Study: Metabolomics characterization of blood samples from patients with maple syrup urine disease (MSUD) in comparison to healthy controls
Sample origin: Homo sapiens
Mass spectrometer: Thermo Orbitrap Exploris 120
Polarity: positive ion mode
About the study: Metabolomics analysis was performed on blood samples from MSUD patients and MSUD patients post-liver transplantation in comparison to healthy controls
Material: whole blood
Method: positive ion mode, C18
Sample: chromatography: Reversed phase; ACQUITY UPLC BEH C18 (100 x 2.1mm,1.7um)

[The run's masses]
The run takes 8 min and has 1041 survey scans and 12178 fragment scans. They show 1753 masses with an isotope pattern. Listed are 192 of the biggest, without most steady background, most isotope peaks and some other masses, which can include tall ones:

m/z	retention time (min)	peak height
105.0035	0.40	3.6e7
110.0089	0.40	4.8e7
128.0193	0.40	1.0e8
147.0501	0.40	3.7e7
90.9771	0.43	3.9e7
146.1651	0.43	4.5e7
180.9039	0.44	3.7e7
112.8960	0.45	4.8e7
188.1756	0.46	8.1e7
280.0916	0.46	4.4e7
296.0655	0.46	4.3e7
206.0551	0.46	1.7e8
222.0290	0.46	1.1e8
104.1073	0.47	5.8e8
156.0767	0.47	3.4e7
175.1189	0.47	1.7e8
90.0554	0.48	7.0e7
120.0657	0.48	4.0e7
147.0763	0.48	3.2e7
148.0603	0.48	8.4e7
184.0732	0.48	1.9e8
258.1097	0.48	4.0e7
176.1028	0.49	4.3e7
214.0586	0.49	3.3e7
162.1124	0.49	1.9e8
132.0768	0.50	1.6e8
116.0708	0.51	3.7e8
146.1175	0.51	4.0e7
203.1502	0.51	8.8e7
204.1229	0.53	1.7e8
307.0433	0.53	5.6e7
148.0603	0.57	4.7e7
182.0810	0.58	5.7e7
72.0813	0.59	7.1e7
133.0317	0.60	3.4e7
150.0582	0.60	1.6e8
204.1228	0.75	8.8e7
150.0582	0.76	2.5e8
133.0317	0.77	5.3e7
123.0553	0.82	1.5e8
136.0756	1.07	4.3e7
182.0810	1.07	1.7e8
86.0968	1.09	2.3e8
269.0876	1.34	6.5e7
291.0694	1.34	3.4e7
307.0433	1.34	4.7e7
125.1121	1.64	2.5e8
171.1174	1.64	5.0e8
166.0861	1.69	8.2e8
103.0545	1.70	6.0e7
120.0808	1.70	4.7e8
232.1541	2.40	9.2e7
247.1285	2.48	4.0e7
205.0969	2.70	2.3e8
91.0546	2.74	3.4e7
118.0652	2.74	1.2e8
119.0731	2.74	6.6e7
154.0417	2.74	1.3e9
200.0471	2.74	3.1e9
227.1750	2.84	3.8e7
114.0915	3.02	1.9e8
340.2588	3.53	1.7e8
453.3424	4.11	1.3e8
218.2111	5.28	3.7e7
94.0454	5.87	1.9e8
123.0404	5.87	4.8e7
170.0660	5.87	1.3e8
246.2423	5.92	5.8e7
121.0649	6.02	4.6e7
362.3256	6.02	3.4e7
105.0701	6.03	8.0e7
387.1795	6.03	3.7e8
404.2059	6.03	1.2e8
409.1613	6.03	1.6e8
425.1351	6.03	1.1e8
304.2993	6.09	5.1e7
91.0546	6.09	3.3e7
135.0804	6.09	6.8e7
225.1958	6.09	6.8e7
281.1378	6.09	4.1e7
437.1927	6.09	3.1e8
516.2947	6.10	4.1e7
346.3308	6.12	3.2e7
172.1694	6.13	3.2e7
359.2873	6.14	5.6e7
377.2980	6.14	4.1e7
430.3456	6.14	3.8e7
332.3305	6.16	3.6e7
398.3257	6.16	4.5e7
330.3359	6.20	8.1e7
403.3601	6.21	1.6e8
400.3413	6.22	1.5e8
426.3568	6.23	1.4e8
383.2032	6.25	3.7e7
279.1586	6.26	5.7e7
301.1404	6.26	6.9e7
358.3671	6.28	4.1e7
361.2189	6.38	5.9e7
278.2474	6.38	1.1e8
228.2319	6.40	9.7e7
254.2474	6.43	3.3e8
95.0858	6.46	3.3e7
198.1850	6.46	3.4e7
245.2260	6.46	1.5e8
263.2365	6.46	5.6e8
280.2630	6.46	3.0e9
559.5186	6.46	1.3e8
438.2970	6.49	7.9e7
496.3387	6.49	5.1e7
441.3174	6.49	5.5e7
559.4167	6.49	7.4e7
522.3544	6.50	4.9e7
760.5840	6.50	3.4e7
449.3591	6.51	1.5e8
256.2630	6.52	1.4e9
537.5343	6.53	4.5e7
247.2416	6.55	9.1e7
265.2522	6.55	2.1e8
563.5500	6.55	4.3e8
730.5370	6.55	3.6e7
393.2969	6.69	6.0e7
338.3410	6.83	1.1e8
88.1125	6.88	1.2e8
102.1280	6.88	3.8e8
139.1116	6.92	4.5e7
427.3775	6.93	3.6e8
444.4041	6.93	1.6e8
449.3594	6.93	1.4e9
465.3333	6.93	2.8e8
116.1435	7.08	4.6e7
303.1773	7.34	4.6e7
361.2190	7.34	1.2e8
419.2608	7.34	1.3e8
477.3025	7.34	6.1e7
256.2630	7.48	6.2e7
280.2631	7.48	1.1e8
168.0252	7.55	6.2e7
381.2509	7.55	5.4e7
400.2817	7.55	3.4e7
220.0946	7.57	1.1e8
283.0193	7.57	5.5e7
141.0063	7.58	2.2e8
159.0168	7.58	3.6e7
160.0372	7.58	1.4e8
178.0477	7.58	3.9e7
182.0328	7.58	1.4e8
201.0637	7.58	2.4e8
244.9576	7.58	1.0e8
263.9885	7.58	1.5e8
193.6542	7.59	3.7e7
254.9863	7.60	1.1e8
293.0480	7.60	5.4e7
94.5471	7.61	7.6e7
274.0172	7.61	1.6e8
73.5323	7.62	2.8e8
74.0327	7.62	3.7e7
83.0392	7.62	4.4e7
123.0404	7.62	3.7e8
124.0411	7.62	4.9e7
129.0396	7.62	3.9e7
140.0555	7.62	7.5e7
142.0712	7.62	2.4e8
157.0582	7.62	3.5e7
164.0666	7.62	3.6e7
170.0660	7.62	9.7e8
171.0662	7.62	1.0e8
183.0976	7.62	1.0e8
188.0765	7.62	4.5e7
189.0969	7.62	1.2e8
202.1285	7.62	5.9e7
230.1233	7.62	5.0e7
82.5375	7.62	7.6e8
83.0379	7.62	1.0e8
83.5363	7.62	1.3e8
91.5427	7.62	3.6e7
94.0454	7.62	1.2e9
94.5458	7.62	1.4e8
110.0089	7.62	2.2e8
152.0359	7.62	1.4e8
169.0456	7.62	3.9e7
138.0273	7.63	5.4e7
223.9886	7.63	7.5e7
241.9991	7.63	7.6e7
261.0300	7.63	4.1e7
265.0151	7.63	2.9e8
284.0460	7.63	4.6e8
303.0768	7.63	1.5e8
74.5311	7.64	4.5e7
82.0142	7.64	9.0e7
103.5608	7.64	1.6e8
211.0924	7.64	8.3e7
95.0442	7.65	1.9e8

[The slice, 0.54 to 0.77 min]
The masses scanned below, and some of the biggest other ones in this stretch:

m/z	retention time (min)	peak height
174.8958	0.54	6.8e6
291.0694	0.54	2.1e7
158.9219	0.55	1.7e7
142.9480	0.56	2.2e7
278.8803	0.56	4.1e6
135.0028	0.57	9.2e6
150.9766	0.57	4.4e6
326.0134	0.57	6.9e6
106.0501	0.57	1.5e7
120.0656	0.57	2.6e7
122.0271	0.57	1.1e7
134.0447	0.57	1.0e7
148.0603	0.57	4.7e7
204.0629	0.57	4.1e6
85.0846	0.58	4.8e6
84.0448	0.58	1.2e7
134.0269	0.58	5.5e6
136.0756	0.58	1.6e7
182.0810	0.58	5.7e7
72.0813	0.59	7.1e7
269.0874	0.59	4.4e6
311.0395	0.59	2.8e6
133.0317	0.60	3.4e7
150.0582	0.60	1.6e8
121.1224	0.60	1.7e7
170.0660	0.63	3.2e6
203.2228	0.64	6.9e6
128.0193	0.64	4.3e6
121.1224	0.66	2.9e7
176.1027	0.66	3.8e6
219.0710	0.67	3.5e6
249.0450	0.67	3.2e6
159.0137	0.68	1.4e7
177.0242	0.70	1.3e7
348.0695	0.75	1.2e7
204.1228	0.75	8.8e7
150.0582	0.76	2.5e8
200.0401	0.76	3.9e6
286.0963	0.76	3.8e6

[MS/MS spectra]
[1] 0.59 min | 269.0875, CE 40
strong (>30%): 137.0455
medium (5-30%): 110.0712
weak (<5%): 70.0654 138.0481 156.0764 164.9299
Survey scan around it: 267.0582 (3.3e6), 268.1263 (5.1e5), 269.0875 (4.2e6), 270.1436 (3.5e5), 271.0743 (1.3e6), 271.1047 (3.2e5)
[M+H]+ of C10H12N4O5, probably Inosine, O=c1nc[nH]c2c1ncn2C1OC(CO)C(O)C1O. Confidence 0.88.
Peak assignments: 110.0712: C5H8N3+; 137.0455: C5H5N4O+
Ranked candidates for C10H12N4O5 [M+H]+: Inosine, O=c1nc[nH]c2c1ncn2C1OC(CO)C(O)C1O (0.88); something else (0.12)

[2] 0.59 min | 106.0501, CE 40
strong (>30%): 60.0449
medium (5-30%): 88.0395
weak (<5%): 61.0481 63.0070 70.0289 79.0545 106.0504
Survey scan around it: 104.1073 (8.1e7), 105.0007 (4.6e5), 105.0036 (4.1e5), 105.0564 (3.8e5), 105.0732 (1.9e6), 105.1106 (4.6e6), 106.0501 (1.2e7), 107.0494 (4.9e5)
[M+H]+ of C3H7NO3; best candidate, uncertain: SERINE, NC(CO)C(=O)O. Confidence 0.51.
Peak assignments: 60.0449: C2H6NO+ loss of CH2O2; 88.0395: C3H6NO2+ loss of H2O; 106.0504: C3H8NO3+ precursor
Ranked candidates for C3H7NO3 [M+H]+: SERINE, NC(CO)C(=O)O (0.51); [(1S)-1-carboxyethyl]-oxidoazanium, CC([NH2+][O-])C(=O)O (0.05); something else (0.44)

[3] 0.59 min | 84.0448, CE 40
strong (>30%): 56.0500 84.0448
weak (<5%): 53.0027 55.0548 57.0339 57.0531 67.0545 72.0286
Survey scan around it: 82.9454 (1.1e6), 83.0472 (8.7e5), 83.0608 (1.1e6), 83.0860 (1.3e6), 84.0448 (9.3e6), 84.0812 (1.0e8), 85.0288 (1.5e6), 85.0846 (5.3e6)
Precursor loses CO to 56.0500. Small ions: 56.0500 C3H6N+. No confident formula. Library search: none. The spectrum may be mixed.

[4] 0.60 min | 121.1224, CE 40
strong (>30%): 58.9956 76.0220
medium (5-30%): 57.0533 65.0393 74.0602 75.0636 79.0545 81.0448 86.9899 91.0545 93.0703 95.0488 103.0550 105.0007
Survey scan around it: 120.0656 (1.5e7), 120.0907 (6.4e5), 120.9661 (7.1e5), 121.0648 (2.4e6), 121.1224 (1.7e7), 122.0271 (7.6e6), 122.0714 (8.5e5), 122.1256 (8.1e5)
No confident formula. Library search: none.

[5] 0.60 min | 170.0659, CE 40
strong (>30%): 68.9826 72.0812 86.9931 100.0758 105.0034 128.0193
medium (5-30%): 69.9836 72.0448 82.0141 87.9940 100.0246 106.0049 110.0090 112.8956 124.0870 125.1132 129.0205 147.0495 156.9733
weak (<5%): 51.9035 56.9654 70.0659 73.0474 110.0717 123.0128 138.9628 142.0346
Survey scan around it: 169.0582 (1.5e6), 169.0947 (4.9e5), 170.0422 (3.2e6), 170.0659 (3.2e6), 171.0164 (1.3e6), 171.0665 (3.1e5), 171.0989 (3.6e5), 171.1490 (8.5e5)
Probably not a sample metabolite as such: magnesium adduct ion, MgC6H12NO3+. Confidence 0.84. The spectrum may be mixed.

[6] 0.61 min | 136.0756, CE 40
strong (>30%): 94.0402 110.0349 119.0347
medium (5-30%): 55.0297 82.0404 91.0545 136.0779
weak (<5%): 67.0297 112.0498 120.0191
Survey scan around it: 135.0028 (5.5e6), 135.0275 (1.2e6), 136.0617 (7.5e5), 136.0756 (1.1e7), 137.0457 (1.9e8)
The ion is C8H10NO+. A better scan would help confirm this. Much of the strong signal is not assigned to this ion.

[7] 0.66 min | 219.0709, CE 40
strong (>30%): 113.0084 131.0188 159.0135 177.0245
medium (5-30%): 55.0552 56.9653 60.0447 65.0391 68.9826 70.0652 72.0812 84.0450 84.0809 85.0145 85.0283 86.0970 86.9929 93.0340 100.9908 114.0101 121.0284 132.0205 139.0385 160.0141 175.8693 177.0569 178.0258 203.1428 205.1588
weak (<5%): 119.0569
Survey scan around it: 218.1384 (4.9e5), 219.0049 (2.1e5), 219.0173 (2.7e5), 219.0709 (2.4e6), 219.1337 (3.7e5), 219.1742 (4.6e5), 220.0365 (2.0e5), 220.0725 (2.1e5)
Precursor loses C3H6 to 177.0245. Small ions: 65.0391 C5H5+, 60.0447 C2H6NO+. No confident formula. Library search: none.

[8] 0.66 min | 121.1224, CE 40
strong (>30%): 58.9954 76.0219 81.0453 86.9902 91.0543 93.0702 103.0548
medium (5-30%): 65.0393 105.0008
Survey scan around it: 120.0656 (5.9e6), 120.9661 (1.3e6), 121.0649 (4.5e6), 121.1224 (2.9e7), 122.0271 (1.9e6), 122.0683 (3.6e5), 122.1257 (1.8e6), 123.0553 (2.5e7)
No confident formula. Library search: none.

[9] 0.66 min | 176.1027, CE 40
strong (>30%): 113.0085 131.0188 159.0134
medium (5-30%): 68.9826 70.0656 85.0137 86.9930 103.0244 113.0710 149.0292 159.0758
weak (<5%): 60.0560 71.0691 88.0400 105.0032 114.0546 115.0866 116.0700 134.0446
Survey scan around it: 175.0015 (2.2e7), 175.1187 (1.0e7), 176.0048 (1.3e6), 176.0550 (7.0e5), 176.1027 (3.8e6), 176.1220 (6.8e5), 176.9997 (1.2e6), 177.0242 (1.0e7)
Best structure, with high confidence: Citrulline, NC(=O)NCCCC(N)C(=O)O (C6H13N3O3, [M+H]+). Much of the strong signal is not assigned to this ion.

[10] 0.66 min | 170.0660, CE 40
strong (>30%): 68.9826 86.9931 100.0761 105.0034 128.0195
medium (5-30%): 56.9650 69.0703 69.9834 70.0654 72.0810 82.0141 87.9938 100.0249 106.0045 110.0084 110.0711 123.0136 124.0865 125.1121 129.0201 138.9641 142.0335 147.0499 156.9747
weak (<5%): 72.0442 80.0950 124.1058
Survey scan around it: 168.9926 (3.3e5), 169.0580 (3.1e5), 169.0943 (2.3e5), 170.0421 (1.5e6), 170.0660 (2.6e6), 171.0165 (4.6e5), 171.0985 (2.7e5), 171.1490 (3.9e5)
Probably not a sample metabolite as such: magnesium adduct ion, MgC6H12NO3+. Confidence 0.84.

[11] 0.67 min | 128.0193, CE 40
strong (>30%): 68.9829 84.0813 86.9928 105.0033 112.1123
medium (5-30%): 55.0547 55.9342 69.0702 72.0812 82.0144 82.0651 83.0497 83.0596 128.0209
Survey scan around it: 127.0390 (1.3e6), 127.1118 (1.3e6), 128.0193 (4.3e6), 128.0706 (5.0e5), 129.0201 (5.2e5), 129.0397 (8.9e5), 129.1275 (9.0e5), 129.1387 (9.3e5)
Probably not a sample metabolite as such: magnesium adduct ion, MgC3H6NO3+. Confidence 0.62.

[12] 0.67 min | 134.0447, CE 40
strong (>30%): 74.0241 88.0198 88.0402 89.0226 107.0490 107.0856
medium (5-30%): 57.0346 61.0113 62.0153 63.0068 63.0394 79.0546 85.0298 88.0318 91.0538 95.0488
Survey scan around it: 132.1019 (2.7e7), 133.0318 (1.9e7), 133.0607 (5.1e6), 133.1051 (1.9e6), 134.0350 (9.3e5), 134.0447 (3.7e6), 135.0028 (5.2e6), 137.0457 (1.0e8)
[M+H]+ of C4H7NO4, probably Aspartic acid, NC(CC(=O)O)C(=O)O. A better scan would help confirm this. Confidence 0.80.
Peak assignments: 63.0068: CH3O3+ loss of C3H5NO; 74.0241: C2H4NO2+ loss of C2H4O2; 88.0402: C3H6NO2+ loss of CH2O2; 89.0226: C3H5O3+ loss of CH3NO
Ranked candidates for C4H7NO4 [M+H]+: Aspartic acid, NC(CC(=O)O)C(=O)O (0.80); something else (0.20)

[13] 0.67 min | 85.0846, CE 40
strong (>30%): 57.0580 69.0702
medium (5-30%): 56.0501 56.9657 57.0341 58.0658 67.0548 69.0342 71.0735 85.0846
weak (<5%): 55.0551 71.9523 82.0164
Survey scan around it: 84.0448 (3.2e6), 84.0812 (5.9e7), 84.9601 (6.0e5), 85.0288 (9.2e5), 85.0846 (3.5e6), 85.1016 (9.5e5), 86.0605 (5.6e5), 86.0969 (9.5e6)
No confident formula. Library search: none.

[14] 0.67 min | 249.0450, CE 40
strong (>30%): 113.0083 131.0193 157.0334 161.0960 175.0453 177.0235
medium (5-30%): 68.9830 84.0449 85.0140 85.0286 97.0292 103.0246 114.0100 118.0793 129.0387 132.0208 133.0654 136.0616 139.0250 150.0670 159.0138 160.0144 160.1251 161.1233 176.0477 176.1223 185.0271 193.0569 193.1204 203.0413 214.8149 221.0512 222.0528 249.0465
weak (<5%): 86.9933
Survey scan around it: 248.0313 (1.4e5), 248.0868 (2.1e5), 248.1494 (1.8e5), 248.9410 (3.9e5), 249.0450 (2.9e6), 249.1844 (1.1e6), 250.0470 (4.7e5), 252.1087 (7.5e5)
Precursor loses CO to 221.0512, CH2O2 to 203.0413, C2H2O3 to 175.0453. No confident formula. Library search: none.

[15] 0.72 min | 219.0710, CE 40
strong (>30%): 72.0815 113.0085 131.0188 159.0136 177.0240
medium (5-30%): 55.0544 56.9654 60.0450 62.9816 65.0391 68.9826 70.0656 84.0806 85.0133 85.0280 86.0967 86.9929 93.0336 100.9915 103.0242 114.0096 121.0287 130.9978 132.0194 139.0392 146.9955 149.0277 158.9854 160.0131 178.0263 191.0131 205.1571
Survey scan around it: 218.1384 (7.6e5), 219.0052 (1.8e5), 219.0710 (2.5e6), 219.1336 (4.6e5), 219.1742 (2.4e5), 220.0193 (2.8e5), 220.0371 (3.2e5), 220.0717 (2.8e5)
Precursor loses C3H6 to 177.0240. Small ions: 65.0391 C5H5+. No confident formula. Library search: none.

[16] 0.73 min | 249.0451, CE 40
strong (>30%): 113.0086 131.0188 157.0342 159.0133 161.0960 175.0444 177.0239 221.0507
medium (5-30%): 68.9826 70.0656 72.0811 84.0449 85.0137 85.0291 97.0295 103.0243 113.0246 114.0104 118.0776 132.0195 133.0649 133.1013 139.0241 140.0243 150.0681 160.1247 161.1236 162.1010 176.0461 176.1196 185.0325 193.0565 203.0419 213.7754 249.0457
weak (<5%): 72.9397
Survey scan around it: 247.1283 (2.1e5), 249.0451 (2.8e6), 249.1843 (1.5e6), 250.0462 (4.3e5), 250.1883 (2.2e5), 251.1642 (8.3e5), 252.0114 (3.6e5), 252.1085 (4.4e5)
Precursor loses CO to 221.0507, C2H2O3 to 175.0444, C6H12O6 to 68.9826. Small ions: 85.0291 C4H5O2+. No confident formula. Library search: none.

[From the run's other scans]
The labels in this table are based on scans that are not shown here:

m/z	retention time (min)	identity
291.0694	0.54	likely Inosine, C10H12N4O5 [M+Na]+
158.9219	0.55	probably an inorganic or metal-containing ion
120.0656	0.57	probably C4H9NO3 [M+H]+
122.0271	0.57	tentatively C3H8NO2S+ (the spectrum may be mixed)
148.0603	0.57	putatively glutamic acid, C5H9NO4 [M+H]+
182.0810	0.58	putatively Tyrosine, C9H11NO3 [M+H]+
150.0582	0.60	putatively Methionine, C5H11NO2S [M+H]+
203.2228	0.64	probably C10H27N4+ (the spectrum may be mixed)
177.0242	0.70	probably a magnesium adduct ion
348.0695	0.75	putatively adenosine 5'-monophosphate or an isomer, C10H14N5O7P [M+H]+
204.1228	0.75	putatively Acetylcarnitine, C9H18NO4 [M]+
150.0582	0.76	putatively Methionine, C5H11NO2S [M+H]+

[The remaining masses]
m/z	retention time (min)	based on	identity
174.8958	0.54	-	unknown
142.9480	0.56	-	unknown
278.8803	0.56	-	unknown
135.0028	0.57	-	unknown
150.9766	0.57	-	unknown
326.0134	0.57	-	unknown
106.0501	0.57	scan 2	tentatively SERINE, C3H7NO3 [M+H]+
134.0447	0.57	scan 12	likely Aspartic acid, C4H7NO4 [M+H]+
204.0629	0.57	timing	probably [M+Na]+ of the molecule that gives 182.0810 (putatively Tyrosine)
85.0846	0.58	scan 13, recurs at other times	unknown (perhaps background, or a peak's tail)
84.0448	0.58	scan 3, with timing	probably [M+H-2H2O]+ of the molecule that gives 120.0656 (C4H9NO3)
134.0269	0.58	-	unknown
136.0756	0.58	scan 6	probably C8H10NO+ (the spectrum may be mixed)
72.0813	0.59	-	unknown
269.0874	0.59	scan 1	likely Inosine, C10H12N4O5 [M+H]+
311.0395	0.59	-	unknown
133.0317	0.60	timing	probably [M+H-NH3]+ of the molecule that gives 150.0582 (putatively Methionine)
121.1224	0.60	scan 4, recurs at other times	unknown (perhaps background, or a peak's tail)
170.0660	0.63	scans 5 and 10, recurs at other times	probably a magnesium adduct ion (perhaps background, or a peak's tail)
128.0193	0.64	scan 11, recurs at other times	probably a magnesium adduct ion (perhaps background, or a peak's tail)
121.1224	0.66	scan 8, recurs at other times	unknown (perhaps background, or a peak's tail)
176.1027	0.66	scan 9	likely Citrulline, C6H13N3O3 [M+H]+ (the spectrum may be mixed)
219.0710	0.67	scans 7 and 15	unknown
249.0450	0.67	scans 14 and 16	unknown
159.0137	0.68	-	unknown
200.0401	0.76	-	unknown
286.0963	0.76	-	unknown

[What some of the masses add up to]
- At 0.57 min, 2 masses probably come from one molecule, C4H9NO3: 120.0656 [M+H]+ and 84.0448 [M+H-2H2O]+.
- At 0.58 min, 2 masses probably come from one molecule, putatively Tyrosine (C9H11NO3): 182.0810 [M+H]+ and 204.0629 [M+Na]+.
- At 0.60 min, 2 masses probably come from one molecule, putatively Methionine (C5H11NO2S): 150.0582 [M+H]+ and 133.0317 [M+H-NH3]+.